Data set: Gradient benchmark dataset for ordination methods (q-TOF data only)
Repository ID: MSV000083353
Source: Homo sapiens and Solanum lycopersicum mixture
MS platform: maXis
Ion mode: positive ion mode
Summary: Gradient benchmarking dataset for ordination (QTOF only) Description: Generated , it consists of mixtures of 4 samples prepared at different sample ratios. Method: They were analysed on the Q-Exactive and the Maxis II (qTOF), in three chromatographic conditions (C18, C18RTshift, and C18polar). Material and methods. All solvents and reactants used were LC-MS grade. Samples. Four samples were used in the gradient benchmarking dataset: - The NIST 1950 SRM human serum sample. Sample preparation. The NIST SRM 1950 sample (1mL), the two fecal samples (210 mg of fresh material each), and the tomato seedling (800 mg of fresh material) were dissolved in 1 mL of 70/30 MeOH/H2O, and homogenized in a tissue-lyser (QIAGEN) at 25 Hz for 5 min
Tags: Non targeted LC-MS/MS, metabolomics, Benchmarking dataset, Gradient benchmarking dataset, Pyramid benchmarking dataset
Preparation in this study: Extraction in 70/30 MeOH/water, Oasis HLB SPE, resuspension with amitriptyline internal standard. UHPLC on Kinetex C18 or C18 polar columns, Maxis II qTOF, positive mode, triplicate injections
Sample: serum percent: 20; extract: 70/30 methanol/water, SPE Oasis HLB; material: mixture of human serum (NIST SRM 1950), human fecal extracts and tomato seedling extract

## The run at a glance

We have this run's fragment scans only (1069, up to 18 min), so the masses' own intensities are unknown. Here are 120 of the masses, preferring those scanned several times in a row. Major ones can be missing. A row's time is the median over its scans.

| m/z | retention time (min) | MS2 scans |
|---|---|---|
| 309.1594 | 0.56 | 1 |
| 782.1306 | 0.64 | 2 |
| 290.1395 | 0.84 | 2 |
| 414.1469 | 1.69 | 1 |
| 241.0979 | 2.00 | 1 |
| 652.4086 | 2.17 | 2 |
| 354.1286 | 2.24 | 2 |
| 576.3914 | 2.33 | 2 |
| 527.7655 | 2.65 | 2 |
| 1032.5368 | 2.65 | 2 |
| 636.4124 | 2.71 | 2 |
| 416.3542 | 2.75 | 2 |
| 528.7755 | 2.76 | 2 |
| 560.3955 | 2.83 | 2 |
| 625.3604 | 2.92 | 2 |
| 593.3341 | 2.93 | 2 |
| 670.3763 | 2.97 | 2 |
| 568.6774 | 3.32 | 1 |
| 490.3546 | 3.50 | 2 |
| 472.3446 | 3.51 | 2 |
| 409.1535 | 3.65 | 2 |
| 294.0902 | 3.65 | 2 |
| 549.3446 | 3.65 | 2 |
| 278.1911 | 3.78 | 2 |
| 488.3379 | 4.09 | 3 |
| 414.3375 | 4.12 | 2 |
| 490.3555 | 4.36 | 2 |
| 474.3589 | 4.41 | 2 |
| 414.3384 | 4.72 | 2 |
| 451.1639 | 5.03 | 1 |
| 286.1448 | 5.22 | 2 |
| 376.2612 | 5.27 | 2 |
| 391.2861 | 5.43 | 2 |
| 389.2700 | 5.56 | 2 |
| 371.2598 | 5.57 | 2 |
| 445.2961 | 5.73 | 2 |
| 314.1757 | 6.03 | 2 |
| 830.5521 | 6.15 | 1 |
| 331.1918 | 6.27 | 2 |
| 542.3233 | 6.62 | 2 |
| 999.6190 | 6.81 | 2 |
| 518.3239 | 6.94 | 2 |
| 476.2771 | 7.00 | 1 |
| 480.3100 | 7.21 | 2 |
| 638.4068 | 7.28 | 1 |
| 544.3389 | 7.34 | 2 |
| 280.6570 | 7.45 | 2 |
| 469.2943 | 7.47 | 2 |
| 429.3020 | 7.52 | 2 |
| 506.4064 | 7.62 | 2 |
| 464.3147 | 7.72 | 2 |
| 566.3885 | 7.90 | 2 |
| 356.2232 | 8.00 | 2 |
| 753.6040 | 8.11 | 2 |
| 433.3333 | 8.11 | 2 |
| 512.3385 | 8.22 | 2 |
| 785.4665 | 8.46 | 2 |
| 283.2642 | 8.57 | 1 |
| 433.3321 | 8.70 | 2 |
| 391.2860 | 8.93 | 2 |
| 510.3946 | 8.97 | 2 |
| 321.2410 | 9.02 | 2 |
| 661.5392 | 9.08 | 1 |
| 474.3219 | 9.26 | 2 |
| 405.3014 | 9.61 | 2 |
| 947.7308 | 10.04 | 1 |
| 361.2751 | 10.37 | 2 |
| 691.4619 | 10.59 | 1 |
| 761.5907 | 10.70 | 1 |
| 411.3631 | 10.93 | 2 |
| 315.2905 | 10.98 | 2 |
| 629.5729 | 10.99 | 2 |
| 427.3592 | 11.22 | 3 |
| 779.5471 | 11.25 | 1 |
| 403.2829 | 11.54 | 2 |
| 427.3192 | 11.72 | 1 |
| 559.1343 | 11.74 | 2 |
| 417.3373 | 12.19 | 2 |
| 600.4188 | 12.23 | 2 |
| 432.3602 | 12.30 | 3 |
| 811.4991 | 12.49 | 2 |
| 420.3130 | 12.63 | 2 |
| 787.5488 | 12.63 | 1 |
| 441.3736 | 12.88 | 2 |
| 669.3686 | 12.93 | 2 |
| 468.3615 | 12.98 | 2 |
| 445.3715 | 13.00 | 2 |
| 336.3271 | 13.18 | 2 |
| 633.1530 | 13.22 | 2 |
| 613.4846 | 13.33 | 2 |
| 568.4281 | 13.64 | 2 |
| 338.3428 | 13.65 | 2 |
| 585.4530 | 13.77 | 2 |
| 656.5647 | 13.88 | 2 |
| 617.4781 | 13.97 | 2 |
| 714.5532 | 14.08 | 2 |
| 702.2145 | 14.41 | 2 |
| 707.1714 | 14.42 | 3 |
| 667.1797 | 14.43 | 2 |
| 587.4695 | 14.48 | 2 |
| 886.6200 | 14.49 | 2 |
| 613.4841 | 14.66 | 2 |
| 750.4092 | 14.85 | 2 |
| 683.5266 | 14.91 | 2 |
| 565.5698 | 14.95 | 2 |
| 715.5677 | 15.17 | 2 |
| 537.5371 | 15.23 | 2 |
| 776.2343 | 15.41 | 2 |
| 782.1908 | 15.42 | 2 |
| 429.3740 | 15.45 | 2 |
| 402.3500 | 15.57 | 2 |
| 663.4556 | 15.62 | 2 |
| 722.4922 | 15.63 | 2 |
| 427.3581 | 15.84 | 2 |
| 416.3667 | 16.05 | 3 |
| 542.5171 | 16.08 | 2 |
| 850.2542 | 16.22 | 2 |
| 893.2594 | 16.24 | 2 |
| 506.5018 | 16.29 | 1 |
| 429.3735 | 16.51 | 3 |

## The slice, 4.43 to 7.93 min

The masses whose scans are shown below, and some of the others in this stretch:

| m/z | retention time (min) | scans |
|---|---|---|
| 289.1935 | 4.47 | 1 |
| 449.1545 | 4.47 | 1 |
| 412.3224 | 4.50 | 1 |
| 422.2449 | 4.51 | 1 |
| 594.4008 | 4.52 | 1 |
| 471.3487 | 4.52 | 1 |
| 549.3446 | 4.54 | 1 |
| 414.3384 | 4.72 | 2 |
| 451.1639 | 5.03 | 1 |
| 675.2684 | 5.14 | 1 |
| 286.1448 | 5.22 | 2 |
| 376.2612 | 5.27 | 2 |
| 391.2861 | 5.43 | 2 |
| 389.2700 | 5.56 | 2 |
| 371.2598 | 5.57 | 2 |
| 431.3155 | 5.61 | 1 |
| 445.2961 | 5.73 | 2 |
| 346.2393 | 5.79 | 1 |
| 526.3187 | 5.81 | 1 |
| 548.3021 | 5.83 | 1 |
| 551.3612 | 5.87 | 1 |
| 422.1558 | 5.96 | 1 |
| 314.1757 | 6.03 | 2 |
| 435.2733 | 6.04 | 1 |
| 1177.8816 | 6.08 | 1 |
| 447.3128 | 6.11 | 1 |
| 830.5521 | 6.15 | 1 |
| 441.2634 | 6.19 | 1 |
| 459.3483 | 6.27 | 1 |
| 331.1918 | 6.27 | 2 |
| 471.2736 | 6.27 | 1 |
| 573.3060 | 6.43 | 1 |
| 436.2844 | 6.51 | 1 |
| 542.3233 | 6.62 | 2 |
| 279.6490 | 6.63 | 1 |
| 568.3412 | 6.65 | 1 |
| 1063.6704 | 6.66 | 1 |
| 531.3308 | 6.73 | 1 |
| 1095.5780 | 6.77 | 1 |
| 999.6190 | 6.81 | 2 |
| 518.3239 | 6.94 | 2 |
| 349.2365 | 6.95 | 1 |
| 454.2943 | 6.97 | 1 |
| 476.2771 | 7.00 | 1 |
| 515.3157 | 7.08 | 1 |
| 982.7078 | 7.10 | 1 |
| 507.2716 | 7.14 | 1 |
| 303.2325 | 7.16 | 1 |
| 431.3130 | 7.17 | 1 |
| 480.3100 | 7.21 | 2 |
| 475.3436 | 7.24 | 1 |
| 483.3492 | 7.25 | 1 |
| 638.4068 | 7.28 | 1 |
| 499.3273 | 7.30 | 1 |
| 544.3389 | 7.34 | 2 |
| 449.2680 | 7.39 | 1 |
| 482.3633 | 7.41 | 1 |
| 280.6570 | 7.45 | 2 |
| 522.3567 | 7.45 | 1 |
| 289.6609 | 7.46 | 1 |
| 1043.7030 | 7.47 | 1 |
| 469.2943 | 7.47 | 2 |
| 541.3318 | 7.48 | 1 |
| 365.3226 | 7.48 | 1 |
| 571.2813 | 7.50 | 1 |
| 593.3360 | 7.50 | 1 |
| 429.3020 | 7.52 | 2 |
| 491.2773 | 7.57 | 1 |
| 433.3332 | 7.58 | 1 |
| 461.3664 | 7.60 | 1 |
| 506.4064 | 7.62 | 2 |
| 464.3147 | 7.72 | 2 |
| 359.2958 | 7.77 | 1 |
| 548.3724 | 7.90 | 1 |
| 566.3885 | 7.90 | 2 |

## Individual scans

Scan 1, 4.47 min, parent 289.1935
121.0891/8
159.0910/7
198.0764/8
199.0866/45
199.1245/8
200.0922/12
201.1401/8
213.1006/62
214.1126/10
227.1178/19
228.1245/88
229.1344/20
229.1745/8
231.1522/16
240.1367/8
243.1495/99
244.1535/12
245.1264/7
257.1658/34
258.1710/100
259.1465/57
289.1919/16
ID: Ion formula probably C17H25N2O2+. This scan alone may not settle the call.

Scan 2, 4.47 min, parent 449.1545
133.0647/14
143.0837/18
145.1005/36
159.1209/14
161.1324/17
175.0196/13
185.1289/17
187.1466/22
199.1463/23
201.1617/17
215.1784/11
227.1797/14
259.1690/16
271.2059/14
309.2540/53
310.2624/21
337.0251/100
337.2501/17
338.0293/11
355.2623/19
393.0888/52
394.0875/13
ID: Small ions: 161.1324 C12H17+, 145.1005 C11H13+.

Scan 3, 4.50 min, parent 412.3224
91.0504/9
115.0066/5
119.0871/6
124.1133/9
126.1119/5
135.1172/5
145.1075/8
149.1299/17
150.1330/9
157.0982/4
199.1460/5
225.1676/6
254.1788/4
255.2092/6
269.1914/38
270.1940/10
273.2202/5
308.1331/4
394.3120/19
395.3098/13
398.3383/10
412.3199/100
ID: The ion is C27H42NO2+.

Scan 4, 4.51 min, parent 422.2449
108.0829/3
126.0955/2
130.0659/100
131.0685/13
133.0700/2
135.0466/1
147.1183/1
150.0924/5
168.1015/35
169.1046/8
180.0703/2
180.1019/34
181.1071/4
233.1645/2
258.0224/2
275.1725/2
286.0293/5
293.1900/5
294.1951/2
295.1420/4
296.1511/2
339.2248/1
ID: Ion C25H32N3O3+, likely [M+H]+ of C25H31N3O3; structure open. Estimated probability 0.89.
Peaks: 130.0659: C9H8N+ | 150.0924: C9H12NO+ | 168.1015: C9H14NO2+ | 180.1019: C10H14NO2+ | 293.1900: C21H25O+

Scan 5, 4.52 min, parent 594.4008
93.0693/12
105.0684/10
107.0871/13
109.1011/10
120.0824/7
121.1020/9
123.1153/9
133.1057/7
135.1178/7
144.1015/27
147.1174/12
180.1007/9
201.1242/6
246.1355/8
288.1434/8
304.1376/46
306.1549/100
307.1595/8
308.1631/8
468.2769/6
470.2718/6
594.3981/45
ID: Small ions: 147.1174 C11H15+, 135.1178 C10H15+, 121.1020 C9H13+, 109.1011 C8H13+, 93.0693 C7H9+.

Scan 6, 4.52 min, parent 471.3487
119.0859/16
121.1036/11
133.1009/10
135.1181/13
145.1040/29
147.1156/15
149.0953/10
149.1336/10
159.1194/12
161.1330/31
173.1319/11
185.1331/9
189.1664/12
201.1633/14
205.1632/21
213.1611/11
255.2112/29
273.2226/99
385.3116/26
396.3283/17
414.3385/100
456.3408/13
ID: Small ions: 173.1319 C13H17+, 161.1330 C12H17+, 133.1009 C10H13+, 119.0859 C9H11+.

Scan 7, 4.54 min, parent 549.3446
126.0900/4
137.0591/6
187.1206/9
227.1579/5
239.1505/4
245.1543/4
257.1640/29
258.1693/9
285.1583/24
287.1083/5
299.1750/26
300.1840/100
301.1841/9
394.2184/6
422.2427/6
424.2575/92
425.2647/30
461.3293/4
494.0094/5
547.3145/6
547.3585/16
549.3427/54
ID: Ion formula probably C32H45N4O4+.

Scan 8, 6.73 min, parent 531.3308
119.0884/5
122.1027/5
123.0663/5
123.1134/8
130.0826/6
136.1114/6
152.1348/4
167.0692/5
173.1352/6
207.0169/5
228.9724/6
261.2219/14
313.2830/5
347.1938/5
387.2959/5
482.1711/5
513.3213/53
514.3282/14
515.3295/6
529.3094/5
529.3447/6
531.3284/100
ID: Ion formula probably C29H48NaO7+. Estimated probability 0.80.
Peaks: 123.0663: C4H11O4+ | 261.2219: C18H29O+ | 513.3213: C29H46NaO6+ (loss of H2O) | 514.3282: C29H47NaO6+• | 531.3284: C29H48NaO7+ (precursor)

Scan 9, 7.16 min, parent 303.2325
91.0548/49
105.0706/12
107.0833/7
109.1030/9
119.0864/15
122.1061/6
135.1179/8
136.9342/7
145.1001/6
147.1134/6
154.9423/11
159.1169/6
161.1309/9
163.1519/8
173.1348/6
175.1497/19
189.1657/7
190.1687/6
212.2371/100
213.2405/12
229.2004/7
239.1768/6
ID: Ion formula probably C20H31O2+. Possibly formed in the source. Some main peaks are unassigned, so the spectrum may be mixed.

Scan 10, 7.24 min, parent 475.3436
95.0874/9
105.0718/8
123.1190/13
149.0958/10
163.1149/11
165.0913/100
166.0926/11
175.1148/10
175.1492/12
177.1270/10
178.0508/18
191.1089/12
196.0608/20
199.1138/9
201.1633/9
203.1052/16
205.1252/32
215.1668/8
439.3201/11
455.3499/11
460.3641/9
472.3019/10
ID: The ion is C29H47O5+.

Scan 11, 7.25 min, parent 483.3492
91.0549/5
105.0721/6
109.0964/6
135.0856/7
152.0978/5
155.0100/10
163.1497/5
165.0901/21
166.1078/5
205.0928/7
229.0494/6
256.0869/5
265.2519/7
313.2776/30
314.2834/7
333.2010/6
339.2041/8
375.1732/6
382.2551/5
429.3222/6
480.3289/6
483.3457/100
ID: Small ions: 91.0549 C7H7+.

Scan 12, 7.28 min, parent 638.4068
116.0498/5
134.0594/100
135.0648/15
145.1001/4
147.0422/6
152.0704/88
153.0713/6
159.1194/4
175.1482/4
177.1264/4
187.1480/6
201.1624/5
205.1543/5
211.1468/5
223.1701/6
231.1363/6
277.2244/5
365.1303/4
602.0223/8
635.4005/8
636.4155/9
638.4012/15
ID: [M+H]+ of C38H55NO7; a weak lead is CNc1ccccc1C(=O)OC1CC2(C)C(O)CC3(C)C(C(=O)CC4C5(C)CCC(O)C(C)(CO)C5CCC43C)C2CC1(C)C=O or something close to it. Estimated probability 0.52. Class: Prenol lipids.
Peaks: 116.0498: C8H6N+ | 134.0594: C8H8NO+ | 152.0704: C8H10NO2+ | 175.1482: C13H19+ | 187.1480: C14H19+ | 223.1701: C14H23O2+ | 638.4012: C38H56NO7+ (precursor)
Chance of each structure for C38H55NO7 [M+H]+: CNc1ccccc1C(=O)OC1CC2(C)C(O)CC3(C)C(C(=O)CC4C5(C)CCC(O)C(C)(CO)C5CCC43C)C2CC1(C)C=O: 25% | CNc1ccccc1C(=O)OC1CC2(C)C(O)CC3(C)C4(C)CCC5C(C)(CO)C(O)CCC5(C)C4CC4OC43C2CC1(C)C=O: 18% | something else: 57%

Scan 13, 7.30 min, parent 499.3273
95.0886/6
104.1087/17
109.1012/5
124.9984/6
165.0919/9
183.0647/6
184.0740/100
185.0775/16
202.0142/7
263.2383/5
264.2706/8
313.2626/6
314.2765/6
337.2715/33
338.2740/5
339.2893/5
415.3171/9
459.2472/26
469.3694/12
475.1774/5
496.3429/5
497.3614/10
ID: Mass differences fit C6H10O5 to 337.2715. Small ions: 165.0919 C10H13O2+, 109.1012 C8H13+.

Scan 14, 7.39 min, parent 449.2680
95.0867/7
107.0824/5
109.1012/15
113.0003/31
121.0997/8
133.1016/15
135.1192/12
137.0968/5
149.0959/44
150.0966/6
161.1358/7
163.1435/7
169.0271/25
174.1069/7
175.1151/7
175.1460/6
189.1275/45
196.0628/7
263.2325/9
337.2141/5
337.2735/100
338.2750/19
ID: [M+H]+ of C22H41O7P; a weak lead is CCCCCC=CCC=CCCCCCCCC(=O)OCC(O)COP(=O)(O)OC or something close to it. Estimated probability 0.52. Class: Glycerophospholipids.
Peaks: 109.1012: C8H13+ | 113.0003: CH6O4P+ | 133.1016: C10H13+ | 137.0968: C9H13O+ | 149.0959: C10H13O+ | 169.0271: C4H10O5P+ | 189.1275: C13H17O+ | 337.2141: C16H34O5P+ | 337.2735: C21H37O3+
Chance of each structure for C22H41O7P [M+H]+: CCCCCC=CCC=CCCCCCCCC(=O)OCC(O)COP(=O)(O)OC: 34% | CCCCCC=CCC=CCCCCCCCC(=O)OC(CO)COP(=O)(O)OC (in silico): 5% | something else: 61%

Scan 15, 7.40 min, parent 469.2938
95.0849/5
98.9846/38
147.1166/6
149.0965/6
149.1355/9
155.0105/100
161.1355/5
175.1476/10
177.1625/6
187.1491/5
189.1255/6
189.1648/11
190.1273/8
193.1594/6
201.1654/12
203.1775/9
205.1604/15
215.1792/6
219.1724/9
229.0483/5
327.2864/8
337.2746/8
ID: Ion C22H46O8P+, likely [M+H]+ of C22H45O8P; structure open. Estimated probability 0.70.
Peaks: 95.0849: C7H11+ | 98.9846: H4O4P+ | 147.1166: C11H15+ | 149.0965: C10H13O+ | 155.0105: C3H8O5P+ | 175.1476: C13H19+ | 187.1491: C14H19+ | 189.1648: C14H21+ | 193.1594: C13H21O+ | 215.1792: C16H23+ | 229.0483: C6H14O7P+ | 337.2746: C21H37O3+

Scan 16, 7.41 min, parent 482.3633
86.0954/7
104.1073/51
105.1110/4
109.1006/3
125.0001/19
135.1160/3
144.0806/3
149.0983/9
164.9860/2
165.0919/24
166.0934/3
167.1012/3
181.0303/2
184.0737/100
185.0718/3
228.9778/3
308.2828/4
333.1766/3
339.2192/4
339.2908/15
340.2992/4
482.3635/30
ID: Probably LPC O-16:0, C24H52NO6P, as [M+H]+. Estimated probability 0.74.
Peaks: 104.1073: C5H14NO+ | 125.0001: C2H6O4P+ | 165.0919: C10H13O2+ | 184.0737: C5H15NO4P+ | 339.2908: C21H39O3+ | 482.3635: C24H53NO6P+ (precursor)

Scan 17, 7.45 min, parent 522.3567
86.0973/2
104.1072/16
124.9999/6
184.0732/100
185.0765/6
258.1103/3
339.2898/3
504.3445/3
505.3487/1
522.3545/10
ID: Level 3: LPC 18:1 | C26H52NO7P | [M+H]+.
Peaks: 104.1072: C5H14NO+ | 124.9999: C2H6O4P+ | 184.0732: C5H15NO4P+ | 522.3545: C26H53NO7P+ (precursor)

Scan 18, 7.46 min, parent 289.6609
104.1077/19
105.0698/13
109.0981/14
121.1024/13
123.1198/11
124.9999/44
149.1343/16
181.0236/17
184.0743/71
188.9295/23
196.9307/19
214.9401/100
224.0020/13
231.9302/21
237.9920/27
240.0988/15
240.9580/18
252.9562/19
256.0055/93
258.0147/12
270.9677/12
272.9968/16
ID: Not annotated.

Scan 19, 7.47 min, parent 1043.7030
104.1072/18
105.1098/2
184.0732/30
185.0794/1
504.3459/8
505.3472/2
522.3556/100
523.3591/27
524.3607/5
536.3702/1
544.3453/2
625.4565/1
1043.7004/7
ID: Elutes with scan 17, and together they fit one molecule, C26H52NO7P, as [M+H]+ there and [2M+H]+ here. So this ion is probably C52H105N2O14P2+.

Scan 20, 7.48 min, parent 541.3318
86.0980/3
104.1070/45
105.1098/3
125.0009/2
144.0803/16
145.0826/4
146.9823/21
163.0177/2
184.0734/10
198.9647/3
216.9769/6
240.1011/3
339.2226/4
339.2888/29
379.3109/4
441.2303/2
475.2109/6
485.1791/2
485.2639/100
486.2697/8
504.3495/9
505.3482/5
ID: Small ions: 144.0803 C10H10N+, 104.1070 C5H14NO+.

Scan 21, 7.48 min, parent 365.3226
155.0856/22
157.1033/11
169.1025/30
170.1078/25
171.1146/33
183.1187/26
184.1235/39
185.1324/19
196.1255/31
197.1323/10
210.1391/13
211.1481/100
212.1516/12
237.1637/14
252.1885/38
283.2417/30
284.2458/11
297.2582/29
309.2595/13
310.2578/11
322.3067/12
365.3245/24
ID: Ion formula probably C27H41+. Estimated probability 0.75.
Peaks: 155.0856: C12H11+ | 185.1324: C14H17+ | 196.1255: C15H16+• | 197.1323: C15H17+ | 211.1481: C16H19+ | 237.1637: C18H21+ | 252.1885: C19H24+• | 283.2417: C21H31+ (loss of C6H10) | 297.2582: C22H33+ (loss of C5H8) | 309.2595: C23H33+ (loss of C4H8) | 365.3245: C27H41+ (precursor)
Chance of each structure: Cc1cc2c(c3c1C(C(C)CCCC(C)C)CC3)CCC1CC(O)CCC21C as [M+H-H2O]+: 9% | Cc1c2c(cc3c1CCC1(C)C3CCC1C(C)CCCC(C)C)C=CCC2 as [M+H]+: 5% | something else: 86%

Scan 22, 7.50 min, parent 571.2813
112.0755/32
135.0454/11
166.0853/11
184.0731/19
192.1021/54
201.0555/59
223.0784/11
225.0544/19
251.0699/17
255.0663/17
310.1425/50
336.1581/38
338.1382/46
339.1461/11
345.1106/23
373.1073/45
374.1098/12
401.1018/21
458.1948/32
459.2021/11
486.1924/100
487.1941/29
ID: [M+H]+ of C34H38N2O6; a weak lead is O=C(C1C=CC(c2ccc3c(c2)OCO3)C(C=Cc2ccc3c(c2)OCO3)C1C(=O)N1CCCCC1)N1CCCCC1 or something close to it. Estimated probability 0.51. Class: Benzodioxoles.
Peaks: 112.0755: C6H10NO+ | 192.1021: C11H14NO2+ | 201.0555: C12H9O3+ | 225.0544: C14H9O3+ | 251.0699: C16H11O3+ | 255.0663: C15H11O4+ | 310.1425: C16H22O6+• | 336.1581: C21H22NO3+ | 338.1382: C20H20NO4+ | 339.1461: C20H21NO4+• | 373.1073: C23H17O5+ | 401.1018: C24H17O6+ | 458.1948: C28H28NO5+ | 459.2021: C28H29NO5+• | 486.1924: C29H28NO6+ (loss of C5H11N)
Chance of each structure for C34H38N2O6 [M+H]+: O=C(C1C=CC(c2ccc3c(c2)OCO3)C(C=Cc2ccc3c(c2)OCO3)C1C(=O)N1CCCCC1)N1CCCCC1: 16% | O=C(C1C=CC(c2ccc3c(c2)OCO3)C(C(=O)N2CCCCC2)C1C=Cc1ccc2c(c1)OCO2)N1CCCCC1: 13% | Pipercyclobutanamide A(rel), O=C(C=CC1C(C=Cc2ccc3c(c2)OCO3)C(C(=O)N2CCCCC2)C1c1ccc2c(c1)OCO2)N1CCCCC1: 5% | O=C(C=CC1C(c2ccc3c(c2)OCO3)C=CC(C(=O)N2CCCCC2)C1c1ccc2c(c1)OCO2)N1CCCCC1: 5% | O=C(C1C(C=Cc2ccc3c(c2)OCO3)C(C=Cc2ccc3c(c2)OCO3)C1C(=O)N1CCCCC1)N1CCCCC1: 3% | something else: 58%

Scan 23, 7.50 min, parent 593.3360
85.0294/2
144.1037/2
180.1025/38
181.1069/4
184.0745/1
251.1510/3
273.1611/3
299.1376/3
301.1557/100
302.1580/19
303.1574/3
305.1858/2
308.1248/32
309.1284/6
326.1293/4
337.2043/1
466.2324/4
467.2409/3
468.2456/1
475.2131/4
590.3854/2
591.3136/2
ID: Ion C33H45N4O6+, likely [M+H]+ of C33H44N4O6; structure open. Estimated probability 0.88. Class: Tetrapyrroles and derivatives.
Peaks: 180.1025: C10H14NO2+ | 301.1557: C17H21N2O3+ | 308.1248: C14H18N3O5+ | 326.1293: C21H16N3O+ | 466.2324: C26H32N3O5+

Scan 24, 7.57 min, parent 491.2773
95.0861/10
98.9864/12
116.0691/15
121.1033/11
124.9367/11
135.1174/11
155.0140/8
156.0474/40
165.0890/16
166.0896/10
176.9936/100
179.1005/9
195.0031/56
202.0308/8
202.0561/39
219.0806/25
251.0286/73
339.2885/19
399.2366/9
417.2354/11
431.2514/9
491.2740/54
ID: Ion formula probably C22H45NaO8P+. This ion alone may not settle the call.

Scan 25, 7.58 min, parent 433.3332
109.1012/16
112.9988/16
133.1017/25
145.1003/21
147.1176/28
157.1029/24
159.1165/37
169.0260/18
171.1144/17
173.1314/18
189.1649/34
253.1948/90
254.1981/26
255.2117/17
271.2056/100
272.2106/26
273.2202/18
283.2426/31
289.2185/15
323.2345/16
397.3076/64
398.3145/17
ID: The ion is C27H45O4+.

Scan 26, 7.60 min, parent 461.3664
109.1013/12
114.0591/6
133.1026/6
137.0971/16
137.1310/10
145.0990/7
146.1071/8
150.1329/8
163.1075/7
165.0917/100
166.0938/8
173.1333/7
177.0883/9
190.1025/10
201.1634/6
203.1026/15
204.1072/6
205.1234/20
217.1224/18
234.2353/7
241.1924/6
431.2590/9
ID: Ion formula probably C29H49O4+. This scan alone may not settle the call. Estimated probability 0.89.
Peaks: 109.1013: C8H13+ | 137.0971: C9H13O+ | 165.0917: C10H13O2+ | 173.1333: C13H17+ | 201.1634: C15H21+ | 205.1234: C13H17O2+ | 217.1224: C14H17O2+

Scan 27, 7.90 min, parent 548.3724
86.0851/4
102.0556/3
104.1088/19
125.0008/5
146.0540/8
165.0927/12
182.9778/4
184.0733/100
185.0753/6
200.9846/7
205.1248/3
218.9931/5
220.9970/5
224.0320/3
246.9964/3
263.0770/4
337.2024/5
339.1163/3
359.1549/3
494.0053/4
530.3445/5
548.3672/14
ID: Probably LPC 20:2, C28H54NO7P, as [M+H]+. Estimated probability 0.76.
Peaks: 125.0008: C2H6O4P+ | 184.0733: C5H15NO4P+ | 548.3672: C28H55NO7P+ (precursor)

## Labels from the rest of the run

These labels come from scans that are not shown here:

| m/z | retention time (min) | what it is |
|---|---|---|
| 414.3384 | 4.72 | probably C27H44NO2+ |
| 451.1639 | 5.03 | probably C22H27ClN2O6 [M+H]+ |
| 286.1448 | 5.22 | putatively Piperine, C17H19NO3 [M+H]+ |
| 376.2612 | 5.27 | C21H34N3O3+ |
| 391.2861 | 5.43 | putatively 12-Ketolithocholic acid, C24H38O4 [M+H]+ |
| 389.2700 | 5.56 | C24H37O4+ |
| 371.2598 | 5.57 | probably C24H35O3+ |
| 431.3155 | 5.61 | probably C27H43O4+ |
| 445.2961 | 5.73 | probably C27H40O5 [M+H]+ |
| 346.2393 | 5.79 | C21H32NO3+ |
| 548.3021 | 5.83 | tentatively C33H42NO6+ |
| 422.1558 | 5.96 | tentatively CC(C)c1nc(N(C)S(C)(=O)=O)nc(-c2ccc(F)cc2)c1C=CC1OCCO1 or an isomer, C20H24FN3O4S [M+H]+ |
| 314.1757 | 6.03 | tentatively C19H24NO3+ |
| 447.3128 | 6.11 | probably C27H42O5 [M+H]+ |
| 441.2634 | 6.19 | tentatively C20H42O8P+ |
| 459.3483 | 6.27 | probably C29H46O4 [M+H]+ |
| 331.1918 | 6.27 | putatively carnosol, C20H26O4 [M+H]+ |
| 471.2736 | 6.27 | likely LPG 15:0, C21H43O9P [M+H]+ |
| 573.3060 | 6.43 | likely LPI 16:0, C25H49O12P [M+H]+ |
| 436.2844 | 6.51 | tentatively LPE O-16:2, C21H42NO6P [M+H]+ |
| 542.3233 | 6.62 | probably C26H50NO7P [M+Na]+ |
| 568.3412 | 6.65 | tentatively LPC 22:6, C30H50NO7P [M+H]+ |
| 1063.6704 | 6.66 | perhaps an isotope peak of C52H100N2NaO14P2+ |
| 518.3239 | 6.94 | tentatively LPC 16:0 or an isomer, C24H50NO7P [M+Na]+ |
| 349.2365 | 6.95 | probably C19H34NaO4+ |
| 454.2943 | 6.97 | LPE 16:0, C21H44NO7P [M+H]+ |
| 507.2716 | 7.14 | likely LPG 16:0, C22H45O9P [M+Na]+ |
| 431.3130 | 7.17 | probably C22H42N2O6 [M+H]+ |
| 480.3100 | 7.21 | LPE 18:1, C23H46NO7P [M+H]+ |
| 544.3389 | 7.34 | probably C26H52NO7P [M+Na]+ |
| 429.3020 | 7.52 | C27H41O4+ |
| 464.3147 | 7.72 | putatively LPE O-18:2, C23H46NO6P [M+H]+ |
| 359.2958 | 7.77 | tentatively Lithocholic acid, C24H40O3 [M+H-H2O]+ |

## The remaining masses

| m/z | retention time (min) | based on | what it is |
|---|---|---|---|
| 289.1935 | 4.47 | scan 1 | tentatively C17H25N2O2+ |
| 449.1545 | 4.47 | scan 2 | unknown |
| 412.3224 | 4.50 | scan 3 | probably C27H42NO2+ |
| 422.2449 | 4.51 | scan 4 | probably C25H31N3O3 [M+H]+ |
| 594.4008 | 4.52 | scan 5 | unknown |
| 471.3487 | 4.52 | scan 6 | unknown |
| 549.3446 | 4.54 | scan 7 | tentatively C32H45N4O4+ |
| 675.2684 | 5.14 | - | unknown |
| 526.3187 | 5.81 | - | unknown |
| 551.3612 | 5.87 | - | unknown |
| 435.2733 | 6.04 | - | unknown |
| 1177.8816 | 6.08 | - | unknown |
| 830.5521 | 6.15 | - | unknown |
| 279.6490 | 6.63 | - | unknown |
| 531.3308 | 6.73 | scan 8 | tentatively C29H48NaO7+ |
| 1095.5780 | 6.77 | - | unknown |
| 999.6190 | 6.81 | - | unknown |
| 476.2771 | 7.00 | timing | probably [M+Na]+ of the molecule that gives 454.2943 (LPE 16:0) |
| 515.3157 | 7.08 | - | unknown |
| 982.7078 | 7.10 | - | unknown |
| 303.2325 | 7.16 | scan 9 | tentatively C20H31O2+ (the spectrum may be mixed) |
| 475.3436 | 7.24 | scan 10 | probably C29H47O5+ |
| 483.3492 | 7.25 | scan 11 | unknown |
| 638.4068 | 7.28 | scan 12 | tentatively CNc1ccccc1C(=O)OC1CC2(C)C(O)CC3(C)C(C(=O)CC4C5(C)CCC(O)C(C)(CO)C5CCC43C)C2CC1(C)C=O or an isomer, C38H55NO7 [M+H]+ |
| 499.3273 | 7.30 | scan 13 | unknown |
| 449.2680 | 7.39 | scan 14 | tentatively CCCCCC=CCC=CCCCCCCCC(=O)OCC(O)COP(=O)(O)OC or an isomer, C22H41O7P [M+H]+ |
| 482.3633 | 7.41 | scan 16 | likely LPC O-16:0, C24H52NO6P [M+H]+ |
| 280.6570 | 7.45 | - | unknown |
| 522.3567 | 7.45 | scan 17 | LPC 18:1, C26H52NO7P [M+H]+ |
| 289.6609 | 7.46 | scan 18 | unknown |
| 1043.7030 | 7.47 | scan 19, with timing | probably [2M+H]+ of the molecule that gives 522.3567 (LPC 18:1) |
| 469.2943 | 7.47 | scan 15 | probably C22H45O8P [M+H]+ |
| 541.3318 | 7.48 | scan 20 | unknown |
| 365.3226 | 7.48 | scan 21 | tentatively C27H41+ |
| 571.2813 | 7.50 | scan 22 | tentatively O=C(C1C=CC(c2ccc3c(c2)OCO3)C(C=Cc2ccc3c(c2)OCO3)C1C(=O)N1CCCCC1)N1CCCCC1 or an isomer, C34H38N2O6 [M+H]+ |
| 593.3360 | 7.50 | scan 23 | probably C33H44N4O6 [M+H]+ |
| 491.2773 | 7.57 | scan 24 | tentatively C22H45NaO8P+ |
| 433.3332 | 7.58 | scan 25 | probably C27H45O4+ |
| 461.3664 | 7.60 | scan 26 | tentatively C29H49O4+ |
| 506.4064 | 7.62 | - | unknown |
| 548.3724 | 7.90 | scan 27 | likely LPC 20:2, C28H54NO7P [M+H]+ |
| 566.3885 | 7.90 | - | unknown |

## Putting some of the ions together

- At 6.97 min, 2 masses probably come from one molecule, LPE 16:0 (C21H44NO7P): 454.2943 [M+H]+ and 476.2771 [M+Na]+.
- At 7.45 min, 2 masses probably come from one molecule, LPC 18:1 (C26H52NO7P): 522.3567 [M+H]+ and 1043.7030 [2M+H]+.